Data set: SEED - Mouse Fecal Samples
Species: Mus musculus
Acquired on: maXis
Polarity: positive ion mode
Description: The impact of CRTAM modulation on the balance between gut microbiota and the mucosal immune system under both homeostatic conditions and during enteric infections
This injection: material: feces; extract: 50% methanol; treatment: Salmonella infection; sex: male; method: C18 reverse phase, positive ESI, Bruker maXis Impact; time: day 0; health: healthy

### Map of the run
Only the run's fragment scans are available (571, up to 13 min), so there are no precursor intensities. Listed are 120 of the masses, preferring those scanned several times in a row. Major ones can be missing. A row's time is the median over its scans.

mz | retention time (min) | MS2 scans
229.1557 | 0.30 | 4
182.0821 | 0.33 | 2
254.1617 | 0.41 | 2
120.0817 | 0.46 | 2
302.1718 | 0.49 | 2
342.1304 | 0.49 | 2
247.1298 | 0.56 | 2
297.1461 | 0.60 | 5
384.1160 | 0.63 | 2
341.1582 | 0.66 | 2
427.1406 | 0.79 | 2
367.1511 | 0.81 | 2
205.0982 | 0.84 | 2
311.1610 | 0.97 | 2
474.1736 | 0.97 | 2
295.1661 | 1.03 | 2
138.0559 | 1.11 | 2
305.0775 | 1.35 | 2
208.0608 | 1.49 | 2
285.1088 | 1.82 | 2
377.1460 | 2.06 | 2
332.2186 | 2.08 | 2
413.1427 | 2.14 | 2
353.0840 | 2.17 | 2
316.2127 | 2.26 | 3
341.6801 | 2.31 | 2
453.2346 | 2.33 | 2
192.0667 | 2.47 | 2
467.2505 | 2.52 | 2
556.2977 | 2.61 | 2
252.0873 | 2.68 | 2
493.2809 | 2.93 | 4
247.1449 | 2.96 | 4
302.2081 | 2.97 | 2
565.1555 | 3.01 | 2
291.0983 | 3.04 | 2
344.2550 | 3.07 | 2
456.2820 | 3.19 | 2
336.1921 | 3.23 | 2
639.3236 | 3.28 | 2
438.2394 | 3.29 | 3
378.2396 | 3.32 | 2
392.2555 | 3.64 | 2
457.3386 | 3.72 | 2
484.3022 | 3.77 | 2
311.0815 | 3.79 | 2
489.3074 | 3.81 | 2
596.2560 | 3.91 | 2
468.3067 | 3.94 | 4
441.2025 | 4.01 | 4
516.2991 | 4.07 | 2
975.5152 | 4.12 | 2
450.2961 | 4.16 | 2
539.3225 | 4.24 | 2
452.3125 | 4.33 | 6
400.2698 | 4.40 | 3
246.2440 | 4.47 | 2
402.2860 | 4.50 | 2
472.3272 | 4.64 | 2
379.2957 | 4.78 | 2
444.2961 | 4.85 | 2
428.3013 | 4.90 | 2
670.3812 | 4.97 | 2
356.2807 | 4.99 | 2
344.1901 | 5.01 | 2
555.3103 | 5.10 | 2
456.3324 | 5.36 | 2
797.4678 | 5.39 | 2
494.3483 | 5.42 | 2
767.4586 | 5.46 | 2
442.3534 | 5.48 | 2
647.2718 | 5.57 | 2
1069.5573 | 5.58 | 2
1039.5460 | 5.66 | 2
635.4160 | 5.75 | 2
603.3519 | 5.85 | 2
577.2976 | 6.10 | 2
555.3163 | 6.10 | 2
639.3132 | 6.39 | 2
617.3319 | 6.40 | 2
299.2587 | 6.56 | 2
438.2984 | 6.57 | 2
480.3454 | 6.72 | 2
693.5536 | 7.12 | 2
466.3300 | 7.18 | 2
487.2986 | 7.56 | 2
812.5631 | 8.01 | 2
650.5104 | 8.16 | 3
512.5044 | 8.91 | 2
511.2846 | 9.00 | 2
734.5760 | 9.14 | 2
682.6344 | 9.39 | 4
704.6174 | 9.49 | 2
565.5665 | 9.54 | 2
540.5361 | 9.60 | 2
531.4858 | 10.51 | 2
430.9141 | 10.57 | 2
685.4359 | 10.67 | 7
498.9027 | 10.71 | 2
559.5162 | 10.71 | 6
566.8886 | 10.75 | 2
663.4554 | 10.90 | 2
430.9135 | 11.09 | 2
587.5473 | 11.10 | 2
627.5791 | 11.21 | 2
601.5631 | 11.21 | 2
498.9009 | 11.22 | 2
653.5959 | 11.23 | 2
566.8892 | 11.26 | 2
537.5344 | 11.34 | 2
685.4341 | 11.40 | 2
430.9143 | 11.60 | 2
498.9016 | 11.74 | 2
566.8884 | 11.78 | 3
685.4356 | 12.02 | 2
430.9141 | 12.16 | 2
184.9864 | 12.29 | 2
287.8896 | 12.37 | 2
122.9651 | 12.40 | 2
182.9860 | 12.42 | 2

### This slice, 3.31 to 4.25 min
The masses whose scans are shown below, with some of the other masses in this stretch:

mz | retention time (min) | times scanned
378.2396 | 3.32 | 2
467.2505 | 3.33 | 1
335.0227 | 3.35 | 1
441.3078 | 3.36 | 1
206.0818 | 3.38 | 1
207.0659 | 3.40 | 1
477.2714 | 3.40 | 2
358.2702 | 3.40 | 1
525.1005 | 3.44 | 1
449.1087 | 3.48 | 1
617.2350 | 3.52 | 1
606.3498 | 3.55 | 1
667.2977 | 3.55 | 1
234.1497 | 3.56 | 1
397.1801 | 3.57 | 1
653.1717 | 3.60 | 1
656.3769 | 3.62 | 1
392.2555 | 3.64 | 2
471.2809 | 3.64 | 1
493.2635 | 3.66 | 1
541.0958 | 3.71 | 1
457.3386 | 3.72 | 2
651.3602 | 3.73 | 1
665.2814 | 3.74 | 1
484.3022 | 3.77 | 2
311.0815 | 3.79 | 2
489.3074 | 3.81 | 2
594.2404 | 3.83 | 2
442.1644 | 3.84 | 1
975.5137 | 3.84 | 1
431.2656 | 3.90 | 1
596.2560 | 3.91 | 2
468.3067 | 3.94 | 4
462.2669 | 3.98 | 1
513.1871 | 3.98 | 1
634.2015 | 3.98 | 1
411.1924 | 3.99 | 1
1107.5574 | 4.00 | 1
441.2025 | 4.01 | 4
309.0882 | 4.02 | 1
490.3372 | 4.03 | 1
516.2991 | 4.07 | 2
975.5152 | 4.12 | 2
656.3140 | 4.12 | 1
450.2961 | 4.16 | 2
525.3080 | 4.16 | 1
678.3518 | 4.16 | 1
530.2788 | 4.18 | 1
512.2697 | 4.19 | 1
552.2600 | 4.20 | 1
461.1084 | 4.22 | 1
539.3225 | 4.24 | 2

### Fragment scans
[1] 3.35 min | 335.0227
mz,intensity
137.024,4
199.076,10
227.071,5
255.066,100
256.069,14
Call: C15H11O7S+; most likely C15H10O7S as [M+H]+. No structure assigned.
Peaks:
- 137.024 C7H5O3+
- 199.076 C13H11O2+
- 227.071 C14H11O3+
- 255.066 C15H11O4+
Candidates for C15H10O7S [M+H]+, with the chance of each:
- [3-(4-hydroxyphenyl)-4-oxochromen-7-yl] hydrogen sulfate, O=c1c(-c2ccc(O)cc2)coc2cc(OS(=O)(=O)O)ccc12 0.19
- Daidzein 4'-sulfate, O=c1c(-c2ccc(OS(=O)(=O)O)cc2)coc2cc(O)ccc12 0.12
- none of these 0.69

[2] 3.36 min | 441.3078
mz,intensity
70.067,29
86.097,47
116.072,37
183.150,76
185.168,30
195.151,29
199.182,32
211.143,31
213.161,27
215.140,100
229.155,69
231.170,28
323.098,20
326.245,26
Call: The ion is C22H41N4O5+.
Peaks:
- 86.097 C5H12N+
- 116.072 C5H10NO2+
- 183.150 C10H19N2O+
- 195.151 C11H19N2O+
- 199.182 C11H23N2O+
- 213.161 C11H21N2O2+
- 215.140 C10H19N2O3+
- 229.155 C11H21N2O3+
- 326.245 C17H32N3O3+

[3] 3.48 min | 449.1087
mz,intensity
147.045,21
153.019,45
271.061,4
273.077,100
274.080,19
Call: The ion is C21H21O11+. Class: Flavonoids.
Peaks:
- 147.045 C9H7O2+
- 153.019 C7H5O4+
- 273.077 C15H13O5+

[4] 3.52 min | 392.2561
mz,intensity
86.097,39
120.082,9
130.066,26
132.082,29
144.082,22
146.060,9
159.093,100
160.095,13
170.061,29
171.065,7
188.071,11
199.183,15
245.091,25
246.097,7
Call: Tentatively Phe-Leu-Ile, CCC(C)C(NC(=O)C(CC(C)C)NC(=O)C(N)Cc1ccccc1)C(=O)O or a related isomer (C21H33N3O4, [M+H]+). This scan alone may not settle the call.
Peaks:
- 86.097 C5H12N+
- 120.082 C8H10N+
- 130.066 C9H8N+
- 132.082 C9H10N+
- 144.082 C10H10N+
- 146.060 C9H8NO+
- 159.093 C10H11N2+
- 170.061 C11H8NO+
- 188.071 C11H10NO2+
- 199.183 C11H23N2O+

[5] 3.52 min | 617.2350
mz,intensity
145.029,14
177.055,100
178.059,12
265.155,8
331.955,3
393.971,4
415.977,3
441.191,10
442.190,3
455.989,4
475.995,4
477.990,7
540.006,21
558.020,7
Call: C30H37N2O12+; most likely C30H36N2O12 as [M+H]+. No structure assigned.
Peaks:
- 145.029 C9H5O2+
- 177.055 C10H9O3+
- 265.155 C14H21N2O3+
Candidates for C30H36N2O12 [M+H]+, with the chance of each:
- COc1cc(C=CC(=O)NCCCCNC(=O)C=Cc2ccc(OC3OC(C(=O)O)C(O)C(O)C3O)c(OC)c2)ccc1O (in silico) 0.18
- none of these 0.82

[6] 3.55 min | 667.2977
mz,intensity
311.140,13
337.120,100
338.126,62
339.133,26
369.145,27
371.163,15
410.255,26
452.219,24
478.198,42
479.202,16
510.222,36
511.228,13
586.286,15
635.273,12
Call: C34H43N4O10+; most likely C34H42N4O10 as [M+H]+. No structure assigned.
Peaks:
- 311.140 C18H19N2O3+
- 337.120 C19H17N2O4+
- 338.126 C16H20NO7+
- 369.145 C20H21N2O5+
- 371.163 C20H23N2O5+
- 410.255 C22H36NO6+
- 452.219 C25H30N3O5+
- 478.198 C26H28N3O6+
- 510.222 C24H34N2O10+•
- 635.273 C33H39N4O9+
Candidates for C34H42N4O10 [M+H]+, with the chance of each:
- COC(=O)C1C(=O)c2c([nH]c(CC3NC(=O)C(C)=C3CCO)c2C)C1c1[nH]c(CC2NC(=O)C(C(O)CO)=C2C)c(C)c1CCC(=O)O (in silico) 0.16
- none of these 0.84

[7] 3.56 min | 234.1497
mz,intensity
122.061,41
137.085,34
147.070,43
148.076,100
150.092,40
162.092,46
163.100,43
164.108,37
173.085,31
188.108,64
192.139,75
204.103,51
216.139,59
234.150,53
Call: Best ion formula, uncertain: C14H20NO2+.
Peaks:
- 122.061 C7H8NO+
- 137.085 C8H11NO+•
- 147.070 C9H9NO+•
- 148.076 C9H10NO+
- 150.092 C9H12NO+
- 162.092 C10H12NO+
- 163.100 C10H13NO+•
- 164.108 C10H14NO+
- 173.085 C11H11NO+•
- 188.108 C12H14NO+
- 192.139 C12H18NO+
- 204.103 C12H14NO2+
- 216.139 C14H18NO+
- 234.150 C14H20NO2+ (precursor)

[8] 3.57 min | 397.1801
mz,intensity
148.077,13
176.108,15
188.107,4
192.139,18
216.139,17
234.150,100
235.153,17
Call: Best ion formula, uncertain: C19H29N2O5S+.
Peaks:
- 148.077 C9H10NO+
- 176.108 C11H14NO+
- 188.107 C12H14NO+
- 192.139 C12H18NO+
- 216.139 C14H18NO+
- 234.150 C14H20NO2+

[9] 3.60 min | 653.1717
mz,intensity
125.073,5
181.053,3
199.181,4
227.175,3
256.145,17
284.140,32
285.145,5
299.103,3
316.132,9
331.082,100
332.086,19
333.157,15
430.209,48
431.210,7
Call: The ion is C29H33O17+.

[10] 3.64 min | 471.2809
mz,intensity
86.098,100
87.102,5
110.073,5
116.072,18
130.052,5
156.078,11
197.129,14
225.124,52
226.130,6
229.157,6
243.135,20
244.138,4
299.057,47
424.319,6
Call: C22H39N4O7+; most likely C22H38N4O7 as [M+H]+. No structure assigned.
Peaks:
- 86.098 C5H12N+
- 110.073 C5H8N3+
- 156.078 C6H10N3O2+
- 197.129 C10H17N2O2+
- 225.124 C11H17N2O3+
- 229.157 C11H21N2O3+
- 243.135 C11H19N2O4+

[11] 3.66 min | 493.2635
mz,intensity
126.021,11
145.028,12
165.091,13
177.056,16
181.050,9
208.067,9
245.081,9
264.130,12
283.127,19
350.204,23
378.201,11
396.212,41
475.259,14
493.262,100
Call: Appears at about the same time as scan 10, and the two masses fit one molecule, C22H38N4O7, as [M+H]+ there and [M+Na]+ here. Going by this scan only: Unassigned.

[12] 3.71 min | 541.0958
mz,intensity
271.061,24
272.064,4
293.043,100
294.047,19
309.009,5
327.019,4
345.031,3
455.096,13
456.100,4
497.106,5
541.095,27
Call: [M+Na]+ of C24H22O13; probably Malonylgenistin, O=C(O)CC(=O)OCC1OC(Oc2cc(O)c3c(=O)c(-c4ccc(O)cc4)coc3c2)C(O)C(O)C1O or a near isomer.
Peaks:
- 271.061 C15H11O5+
- 293.043 C15H10NaO5+
- 455.096 C21H20NaO10+
- 497.106 C23H22NaO11+
- 541.095 C24H22NaO13+ (precursor)
Candidates for C24H22O13 [M+Na]+, with the chance of each:
- Malonylgenistin, O=C(O)CC(=O)OCC1OC(Oc2cc(O)c3c(=O)c(-c4ccc(O)cc4)coc3c2)C(O)C(O)C1O 0.23
- O=C(O)CC(=O)OCC1OC(Oc2cc(O)c3c(=O)cc(-c4ccc(O)cc4)oc3c2)C(O)C(O)C1O 0.16
- none of these 0.61

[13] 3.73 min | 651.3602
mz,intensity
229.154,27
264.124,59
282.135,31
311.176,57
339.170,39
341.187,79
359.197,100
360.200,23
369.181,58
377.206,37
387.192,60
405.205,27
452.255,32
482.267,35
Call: C32H51N4O10+; most likely C32H50N4O10 as [M+H]+. No structure assigned.
Peaks:
- 229.154 C11H21N2O3+
- 264.124 C14H18NO4+
- 282.135 C14H20NO5+
- 311.176 C19H23N2O2+
- 341.187 C20H25N2O3+
- 359.197 C20H27N2O4+
- 369.181 C21H25N2O4+
- 387.192 C21H27N2O5+
- 405.205 C21H29N2O6+
Candidates for C32H50N4O10 [M+H]+, with the chance of each:
- CC(C)CC(NC(=O)C(Cc1ccccc1)NCC(=O)C(O)C(O)C(O)CO)C(=O)NC(CC(C)C)C(=O)N1CCCC1C(=O)O (in silico) 0.18
- none of these 0.82

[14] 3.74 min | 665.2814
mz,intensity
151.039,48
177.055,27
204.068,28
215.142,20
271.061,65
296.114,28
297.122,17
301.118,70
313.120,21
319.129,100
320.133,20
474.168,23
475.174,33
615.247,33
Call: C34H41N4O10+; most likely C34H40N4O10 as [M+H]+. No structure assigned. This scan alone may not settle the call.
Peaks:
- 151.039 C8H7O3+
- 177.055 C10H9O3+
- 204.068 C14H8N2+•
- 215.142 C13H17N3+•
- 271.061 C15H11O5+
- 296.114 C14H18NO6+
- 301.118 C16H17N2O4+
- 313.120 C17H17N2O4+
- 319.129 C16H19N2O5+
- 474.168 C26H24N3O6+
- 475.174 C23H27N2O9+
- 615.247 C33H35N4O8+

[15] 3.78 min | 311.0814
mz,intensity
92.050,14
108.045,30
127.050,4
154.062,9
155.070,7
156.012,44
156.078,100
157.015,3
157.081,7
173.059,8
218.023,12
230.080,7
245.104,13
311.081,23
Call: Likely Sulfadimethoxine, COc1cc(NS(=O)(=O)c2ccc(N)cc2)nc(OC)n1 (C12H14N4O4S, [M+H]+).
Peaks:
- 92.050 C6H6N+ (*c1ccc(N)cc1)
- 108.045 C6H6NO+
- 154.062 C6H8N3O2+ (*Nc1cc(OC)nc(OC)n1)
- 155.070 C8H11O3+
- 156.012 C6H6NO2S+ (*S(=O)(=O)c1ccc(N)cc1)
- 156.078 C6H10N3O2+ (*Nc1cc(OC)nc(OC)n1)
- 218.023 C6H8N3O4S+ (*S(=O)(=O)Nc1cc(OC)nc(OC)n1)
- 245.104 C12H13N4O2+
- 311.081 C12H15N4O4S+ (precursor)
Candidates for C12H14N4O4S [M+H]+, with the chance of each:
- Sulfadimethoxine, COc1cc(NS(=O)(=O)c2ccc(N)cc2)nc(OC)n1 0.79
- sulphamoprine, COc1cc(OC)nc(NS(=O)(=O)c2ccc(N)cc2)n1 0.09
- Sulfadoxine, COc1ncnc(NS(=O)(=O)c2ccc(N)cc2)c1OC 0.05
- none of these 0.07

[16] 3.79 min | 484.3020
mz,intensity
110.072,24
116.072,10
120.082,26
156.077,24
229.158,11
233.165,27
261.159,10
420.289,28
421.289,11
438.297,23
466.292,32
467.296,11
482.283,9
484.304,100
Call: Best ion formula, uncertain: C24H42N3O7+. This scan alone may not settle the call.
Peaks:
- 110.072 C5H8N3+
- 116.072 C5H10NO2+
- 120.082 C8H10N+
- 156.077 C6H10N3O2+
- 229.158 C14H19N3+•
- 233.165 C14H21N2O+
- 420.289 C23H38N3O4+
- 438.297 C23H40N3O5+
- 466.292 C24H40N3O6+
- 484.304 C24H42N3O7+ (precursor)

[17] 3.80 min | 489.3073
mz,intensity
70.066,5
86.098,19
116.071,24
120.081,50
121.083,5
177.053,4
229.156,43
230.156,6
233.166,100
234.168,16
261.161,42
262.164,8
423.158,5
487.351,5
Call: C26H41N4O5+; most likely C26H40N4O5 as [M+H]+. No structure assigned. Class: Polypeptides.
Peaks:
- 70.066 C4H8N+
- 86.098 C5H12N+
- 116.071 C5H10NO2+
- 120.081 C8H10N+
- 229.156 C11H21N2O3+
- 230.156 C15H20NO+
- 233.166 C14H21N2O+
- 261.161 C15H21N2O2+

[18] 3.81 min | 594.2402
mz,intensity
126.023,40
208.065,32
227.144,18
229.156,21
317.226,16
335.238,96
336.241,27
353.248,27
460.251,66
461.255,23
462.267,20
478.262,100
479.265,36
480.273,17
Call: C26H44NO10S2+; most likely C26H43NO10S2 as [M+H]+. No structure assigned.
Peaks:
- 126.023 C2H8NO3S+
- 208.065 C7H14NO4S+
- 227.144 C16H19O+
- 317.226 C24H29+
- 335.238 C24H31O+
- 353.248 C24H33O2+
- 460.251 C23H40O7S+•
- 480.273 C26H40O8+•
Candidates for C26H43NO10S2 [M+H]+, with the chance of each:
- CC(CCC(=O)NCCS(=O)(=O)O)C1CCC2C3C(=O)CC4CC(OS(=O)(=O)O)CCC4(C)C3CC(O)C12C (in silico) 0.04
- CC(CCC(=O)NCCS(=O)(=O)O)C1CCC2C3C(OS(=O)(=O)O)CC4CC(=O)CCC4(C)C3CC(O)C12C (in silico) 0.03
- CC(CCC(=O)NCCS(=O)(=O)O)C1CCC2C3C(O)CC4CC(=O)CCC4(C)C3CC(OS(=O)(=O)O)C12C (in silico) 0.03
- none of these 0.90

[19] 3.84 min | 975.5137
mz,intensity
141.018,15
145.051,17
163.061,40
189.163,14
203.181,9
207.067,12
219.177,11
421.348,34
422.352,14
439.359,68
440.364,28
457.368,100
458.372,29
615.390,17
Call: C48H79O20+; most likely C48H78O20 as [M+H]+. No structure assigned.
Peaks:
- 141.018 C6H5O4+
- 163.061 C6H11O5+
- 203.181 C15H23+
- 207.067 C11H11O4+
- 219.177 C15H23O+
- 421.348 C30H45O+
- 439.359 C30H47O2+
- 457.368 C30H49O3+
- 615.390 C36H55O8+

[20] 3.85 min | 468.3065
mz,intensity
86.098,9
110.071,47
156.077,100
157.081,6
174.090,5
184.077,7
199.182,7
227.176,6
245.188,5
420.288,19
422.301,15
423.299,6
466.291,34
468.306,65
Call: C24H42N3O6+; most likely C24H41N3O6 as [M+H]+. No structure assigned. This scan alone may not settle the call.
Peaks:
- 110.071 C5H8N3+
- 156.077 C6H10N3O2+
- 184.077 C12H10NO+
- 199.182 C11H23N2O+
- 227.176 C12H23N2O2+
- 245.188 C12H25N2O3+
- 420.288 C23H38N3O4+
- 422.301 C23H40N3O4+
- 468.306 C24H42N3O6+ (precursor)

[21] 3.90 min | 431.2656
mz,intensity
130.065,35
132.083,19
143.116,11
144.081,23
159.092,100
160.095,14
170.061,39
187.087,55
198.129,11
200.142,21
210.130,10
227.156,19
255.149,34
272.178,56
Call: Tentatively CCC(C)C(NC(=O)C(N)Cc1c[nH]c2ccccc12)C(=O)NC(CC(C)C)C(=O)O or a related isomer (C23H34N4O4, [M+H]+).
Peaks:
- 130.065 C9H8N+
- 144.081 C10H10N+
- 159.092 C10H11N2+
- 170.061 C11H8NO+
- 187.087 C11H11N2O+
- 198.129 C14H16N+
- 210.130 C15H16N+
- 227.156 C15H19N2+
- 255.149 C16H19N2O+
- 272.178 C16H22N3O+
Candidates for C23H34N4O4 [M+H]+, with the chance of each:
- CCC(C)C(NC(=O)C(N)Cc1c[nH]c2ccccc12)C(=O)NC(CC(C)C)C(=O)O 0.13
- CCC(C)C(NC(=O)C(CC(C)C)NC(=O)C(N)Cc1c[nH]c2ccccc12)C(=O)O 0.11
- CCC(C)C(NC(=O)C(NC(=O)C(N)Cc1c[nH]c2ccccc12)C(C)CC)C(=O)O 0.09
- CC(C)CC(NC(=O)C(CC(C)C)NC(=O)C(N)Cc1c[nH]c2ccccc12)C(=O)O 0.09
- none of these 0.58

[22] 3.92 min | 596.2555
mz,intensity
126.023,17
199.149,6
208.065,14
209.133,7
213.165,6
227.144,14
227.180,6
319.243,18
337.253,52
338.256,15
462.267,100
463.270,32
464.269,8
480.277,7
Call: Tentatively 3-Sulfocholyltaurine, CC(CCC(=O)NCCS(=O)(=O)O)C1CCC2C3C(O)CC4CC(OS(=O)(=O)O)CCC4(C)C3CC(O)C12C or a related isomer (C26H45NO10S2, [M+H]+).
Peaks:
- 126.023 C2H8NO3S+
- 199.149 C15H19+
- 208.065 C7H14NO4S+
- 209.133 C16H17+
- 213.165 C16H21+
- 227.144 C16H19O+
- 227.180 C17H23+
- 319.243 C24H31+
- 337.253 C24H33O+
Candidates for C26H45NO10S2 [M+H]+, with the chance of each:
- 3-Sulfocholyltaurine, CC(CCC(=O)NCCS(=O)(=O)O)C1CCC2C3C(O)CC4CC(OS(=O)(=O)O)CCC4(C)C3CC(O)C12C 0.40
- CC(CCC(=O)NCCS(=O)(=O)O)C1CCC2C3C(OS(=O)(=O)O)CC4CC(O)CCC4(C)C3CC(O)C12C 0.13
- CC(CCC(=O)NCCS(=O)(=O)O)C1CCC2C3C(OS(=O)(=O)O)C(O)C4CC(O)CCC4(C)C3CCC12C 0.06
- none of these 0.41

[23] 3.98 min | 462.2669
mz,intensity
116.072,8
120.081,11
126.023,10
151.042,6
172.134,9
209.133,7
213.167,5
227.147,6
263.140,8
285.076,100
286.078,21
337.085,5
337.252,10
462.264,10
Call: Low-mass fragments fit 120.081 C8H10N+, 116.072 C5H10NO2+.

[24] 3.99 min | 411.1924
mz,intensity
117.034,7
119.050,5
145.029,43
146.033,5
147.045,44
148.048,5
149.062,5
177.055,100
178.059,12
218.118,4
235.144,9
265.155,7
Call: Likely COc1cc(C=CC(=O)NCCCCNC(=O)C=Cc2ccc(O)cc2)ccc1O (C23H26N2O5, [M+H]+). Class: Cinnamic acids and derivatives.
Peaks:
- 117.034 C8H5O+
- 119.050 C8H7O+ (*C=Cc1ccc(O)cc1)
- 145.029 C9H5O2+
- 147.045 C9H7O2+ coumaroyl acylium
- 177.055 C10H9O3+ feruloyl acylium
- 235.144 C13H19N2O2+ (*NCCCCNC(=O)C=Cc1ccc(O)cc1)
- 265.155 C14H21N2O3+
Candidates for C23H26N2O5 [M+H]+, with the chance of each:
- COc1cc(C=CC(=O)NCCCCNC(=O)C=Cc2ccc(O)cc2)ccc1O 0.72
- Coumaroyl feruloylputrescine, COc1cc(C=CC(=O)N(CCCCN)C(=O)C=Cc2ccc(O)cc2)ccc1O 0.04
- none of these 0.24

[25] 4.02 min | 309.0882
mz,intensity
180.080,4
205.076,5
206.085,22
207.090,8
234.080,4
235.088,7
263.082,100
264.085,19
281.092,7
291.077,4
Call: Likely Flazin, O=C(O)c1cc2c([nH]c3ccccc32)c(-c2ccc(CO)o2)n1 (C17H12N2O4, [M+H]+). Class: Harmala alkaloids.
Peaks:
- 206.085 C14H10N2+•
- 235.088 C15H11N2O+
- 263.082 C16H11N2O2+
Candidates for C17H12N2O4 [M+H]+, with the chance of each:
- Flazin, O=C(O)c1cc2c([nH]c3ccccc32)c(-c2ccc(CO)o2)n1 0.81
- none of these 0.19

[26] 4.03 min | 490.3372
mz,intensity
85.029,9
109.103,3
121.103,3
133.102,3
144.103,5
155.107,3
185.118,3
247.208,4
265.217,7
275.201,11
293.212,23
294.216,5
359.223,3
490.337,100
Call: Best ion formula, uncertain: C25H48NO8+.
Peaks:
- 85.029 C4H5O2+
- 121.103 C9H13+
- 133.102 C10H13+
- 144.103 C7H14NO2+
- 155.107 C9H15O2+
- 185.118 C10H17O3+
- 247.208 C17H27O+
- 265.217 C17H29O2+
- 359.223 C22H31O4+
- 490.337 C25H48NO8+ (precursor)

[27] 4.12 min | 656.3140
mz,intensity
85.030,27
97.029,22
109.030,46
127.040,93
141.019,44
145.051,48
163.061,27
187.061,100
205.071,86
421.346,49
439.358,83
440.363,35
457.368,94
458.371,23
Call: Low-mass fragments fit 127.040 C6H7O3+, 109.030 C6H5O2+.

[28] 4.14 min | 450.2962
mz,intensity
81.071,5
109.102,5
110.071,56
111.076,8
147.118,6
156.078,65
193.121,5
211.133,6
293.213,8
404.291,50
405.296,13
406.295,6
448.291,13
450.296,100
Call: Best ion formula, uncertain: C24H40N3O5+.
Peaks:
- 81.071 C6H9+
- 109.102 C8H13+
- 110.071 C5H8N3+
- 147.118 C11H15+
- 156.078 C6H10N3O2+
- 211.133 C12H19O3+
- 293.213 C18H29O3+
- 404.291 C23H38N3O3+

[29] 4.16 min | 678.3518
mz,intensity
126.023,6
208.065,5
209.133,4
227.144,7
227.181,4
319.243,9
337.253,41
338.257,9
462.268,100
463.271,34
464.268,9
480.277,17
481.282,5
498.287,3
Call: C32H56NO12S+; most likely C32H55NO12S as [M+H]+. No structure assigned.
Peaks:
- 126.023 C2H8NO3S+
- 208.065 C7H14NO4S+
- 227.144 C16H19O+
- 319.243 C24H31+
- 337.253 C24H33O+
Candidates for C32H55NO12S [M+H]+, with the chance of each:
- CC(CCC(=O)NCCS(=O)(=O)O)C1CCC2C3C(O)CC4CC(OC5OC(CO)C(O)C(O)C5O)CCC4(C)C3CC(O)C12C 0.43
- none of these 0.57

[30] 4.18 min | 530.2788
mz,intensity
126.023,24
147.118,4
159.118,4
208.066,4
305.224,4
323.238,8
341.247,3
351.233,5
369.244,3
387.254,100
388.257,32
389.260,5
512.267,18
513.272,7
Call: Best ion formula, uncertain: C26H44NO8S+.
Peaks:
- 126.023 C2H8NO3S+
- 159.118 C12H15+
- 208.066 C7H14NO4S+
- 323.238 C23H31O+
- 351.233 C24H31O2+
- 387.254 C24H35O4+
- 512.267 C26H42NO7S+

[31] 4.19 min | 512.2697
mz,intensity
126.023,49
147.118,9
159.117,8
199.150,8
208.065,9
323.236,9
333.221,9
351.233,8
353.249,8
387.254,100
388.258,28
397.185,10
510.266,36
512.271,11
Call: C26H42NO7S+; most likely C26H41NO7S as [M+H]+. No structure assigned.
Peaks:
- 126.023 C2H8NO3S+
- 147.118 C11H15+
- 159.117 C12H15+
- 199.150 C15H19+
- 208.065 C7H14NO4S+
- 333.221 C24H29O+
- 351.233 C24H31O2+
- 353.249 C24H33O2+
- 387.254 C24H35O4+
- 397.185 C24H29O3S+

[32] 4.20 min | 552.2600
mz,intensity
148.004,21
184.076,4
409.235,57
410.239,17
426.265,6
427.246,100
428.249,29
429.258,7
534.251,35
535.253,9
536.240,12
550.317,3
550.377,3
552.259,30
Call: Level 3: related to the [M+Na]+ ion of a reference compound, CC(CCC(=O)NCCS(=O)(=O)O)C1CCC2C3C(O)CC4CC(=O)CCC4(C)C3CC(O)C12C, with +O (+15.9949 Da). Formula C26H43NO8S, [M+Na]+. The scaffold is a hypothesis.
Peaks:
- 427.246 C24H36NaO5+
- 534.251 C26H41NNaO7S+
- 552.259 C26H43NNaO8S+ (precursor)

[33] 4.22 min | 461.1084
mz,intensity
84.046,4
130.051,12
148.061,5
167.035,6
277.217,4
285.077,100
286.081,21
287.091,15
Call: C22H21O11+; most likely C22H20O11 as [M+H]+. No structure assigned.
Peaks:
- 167.035 C8H7O4+
- 285.077 C16H13O5+

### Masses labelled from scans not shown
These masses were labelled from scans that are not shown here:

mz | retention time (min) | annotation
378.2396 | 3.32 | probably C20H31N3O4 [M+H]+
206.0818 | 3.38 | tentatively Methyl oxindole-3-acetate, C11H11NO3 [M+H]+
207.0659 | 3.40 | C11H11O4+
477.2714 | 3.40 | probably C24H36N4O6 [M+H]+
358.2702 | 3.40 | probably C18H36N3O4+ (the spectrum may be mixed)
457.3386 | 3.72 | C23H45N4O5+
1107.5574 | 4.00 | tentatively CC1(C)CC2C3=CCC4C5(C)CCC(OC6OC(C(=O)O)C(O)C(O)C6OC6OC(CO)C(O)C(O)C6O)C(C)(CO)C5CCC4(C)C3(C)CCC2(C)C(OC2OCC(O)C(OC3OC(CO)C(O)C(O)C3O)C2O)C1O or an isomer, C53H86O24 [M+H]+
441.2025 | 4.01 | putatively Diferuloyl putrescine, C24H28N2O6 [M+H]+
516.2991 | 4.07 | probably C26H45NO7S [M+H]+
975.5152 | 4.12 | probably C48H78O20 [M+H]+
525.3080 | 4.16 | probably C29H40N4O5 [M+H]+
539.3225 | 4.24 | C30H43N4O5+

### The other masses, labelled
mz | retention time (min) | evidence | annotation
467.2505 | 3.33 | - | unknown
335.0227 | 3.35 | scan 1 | probably C15H10O7S [M+H]+
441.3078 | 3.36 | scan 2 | C22H41N4O5+
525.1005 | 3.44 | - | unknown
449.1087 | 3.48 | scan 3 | C21H21O11+
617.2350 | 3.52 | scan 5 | probably C30H36N2O12 [M+H]+
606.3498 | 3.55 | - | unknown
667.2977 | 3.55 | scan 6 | probably C34H42N4O10 [M+H]+
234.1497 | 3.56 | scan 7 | tentatively C14H20NO2+
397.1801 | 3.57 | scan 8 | tentatively C19H29N2O5S+
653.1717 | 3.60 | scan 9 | probably C29H33O17+
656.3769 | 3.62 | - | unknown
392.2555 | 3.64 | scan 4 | tentatively Phe-Leu-Ile or an isomer, C21H33N3O4 [M+H]+
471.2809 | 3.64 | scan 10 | probably C22H38N4O7 [M+H]+
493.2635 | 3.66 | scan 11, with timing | probably [M+Na]+ of the molecule that gives 471.2809 (C22H38N4O7)
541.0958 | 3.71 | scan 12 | likely Malonylgenistin or an isomer, C24H22O13 [M+Na]+
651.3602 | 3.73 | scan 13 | probably C32H50N4O10 [M+H]+
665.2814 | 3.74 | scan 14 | probably C34H40N4O10 [M+H]+
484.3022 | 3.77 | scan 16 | tentatively C24H42N3O7+
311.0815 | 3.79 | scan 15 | likely Sulfadimethoxine, C12H14N4O4S [M+H]+, often an added standard
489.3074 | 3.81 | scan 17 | probably C26H40N4O5 [M+H]+
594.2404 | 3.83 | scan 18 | probably C26H43NO10S2 [M+H]+
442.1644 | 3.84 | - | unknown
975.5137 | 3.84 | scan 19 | probably C48H78O20 [M+H]+
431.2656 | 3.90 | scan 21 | tentatively CCC(C)C(NC(=O)C(N)Cc1c[nH]c2ccccc12)C(=O)NC(CC(C)C)C(=O)O or an isomer, C23H34N4O4 [M+H]+
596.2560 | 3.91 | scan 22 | tentatively 3-Sulfocholyltaurine or an isomer, C26H45NO10S2 [M+H]+
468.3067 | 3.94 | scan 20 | probably C24H41N3O6 [M+H]+
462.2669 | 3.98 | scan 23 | unknown
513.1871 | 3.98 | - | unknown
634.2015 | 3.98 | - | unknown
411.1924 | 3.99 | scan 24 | likely COc1cc(C=CC(=O)NCCCCNC(=O)C=Cc2ccc(O)cc2)ccc1O, C23H26N2O5 [M+H]+
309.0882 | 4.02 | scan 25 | likely Flazin, C17H12N2O4 [M+H]+
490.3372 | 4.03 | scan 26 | tentatively C25H48NO8+
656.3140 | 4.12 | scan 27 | unknown
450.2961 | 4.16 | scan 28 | tentatively C24H40N3O5+
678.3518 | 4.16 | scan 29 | probably C32H55NO12S [M+H]+
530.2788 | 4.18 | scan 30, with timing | probably [M+H]+ of the molecule that gives 552.2600 (C26H43NO8S)
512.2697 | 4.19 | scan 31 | probably C26H41NO7S [M+H]+
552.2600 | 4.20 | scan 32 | probably C26H43NO8S [M+Na]+
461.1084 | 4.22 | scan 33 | probably C22H20O11 [M+H]+

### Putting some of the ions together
- At 3.64 min, 2 masses probably come from one molecule, C22H38N4O7: 471.2809 [M+H]+ and 493.2635 [M+Na]+.
- At 4.20 min, 2 masses probably come from one molecule, C26H43NO8S: 552.2600 [M+Na]+ and 530.2788 [M+H]+.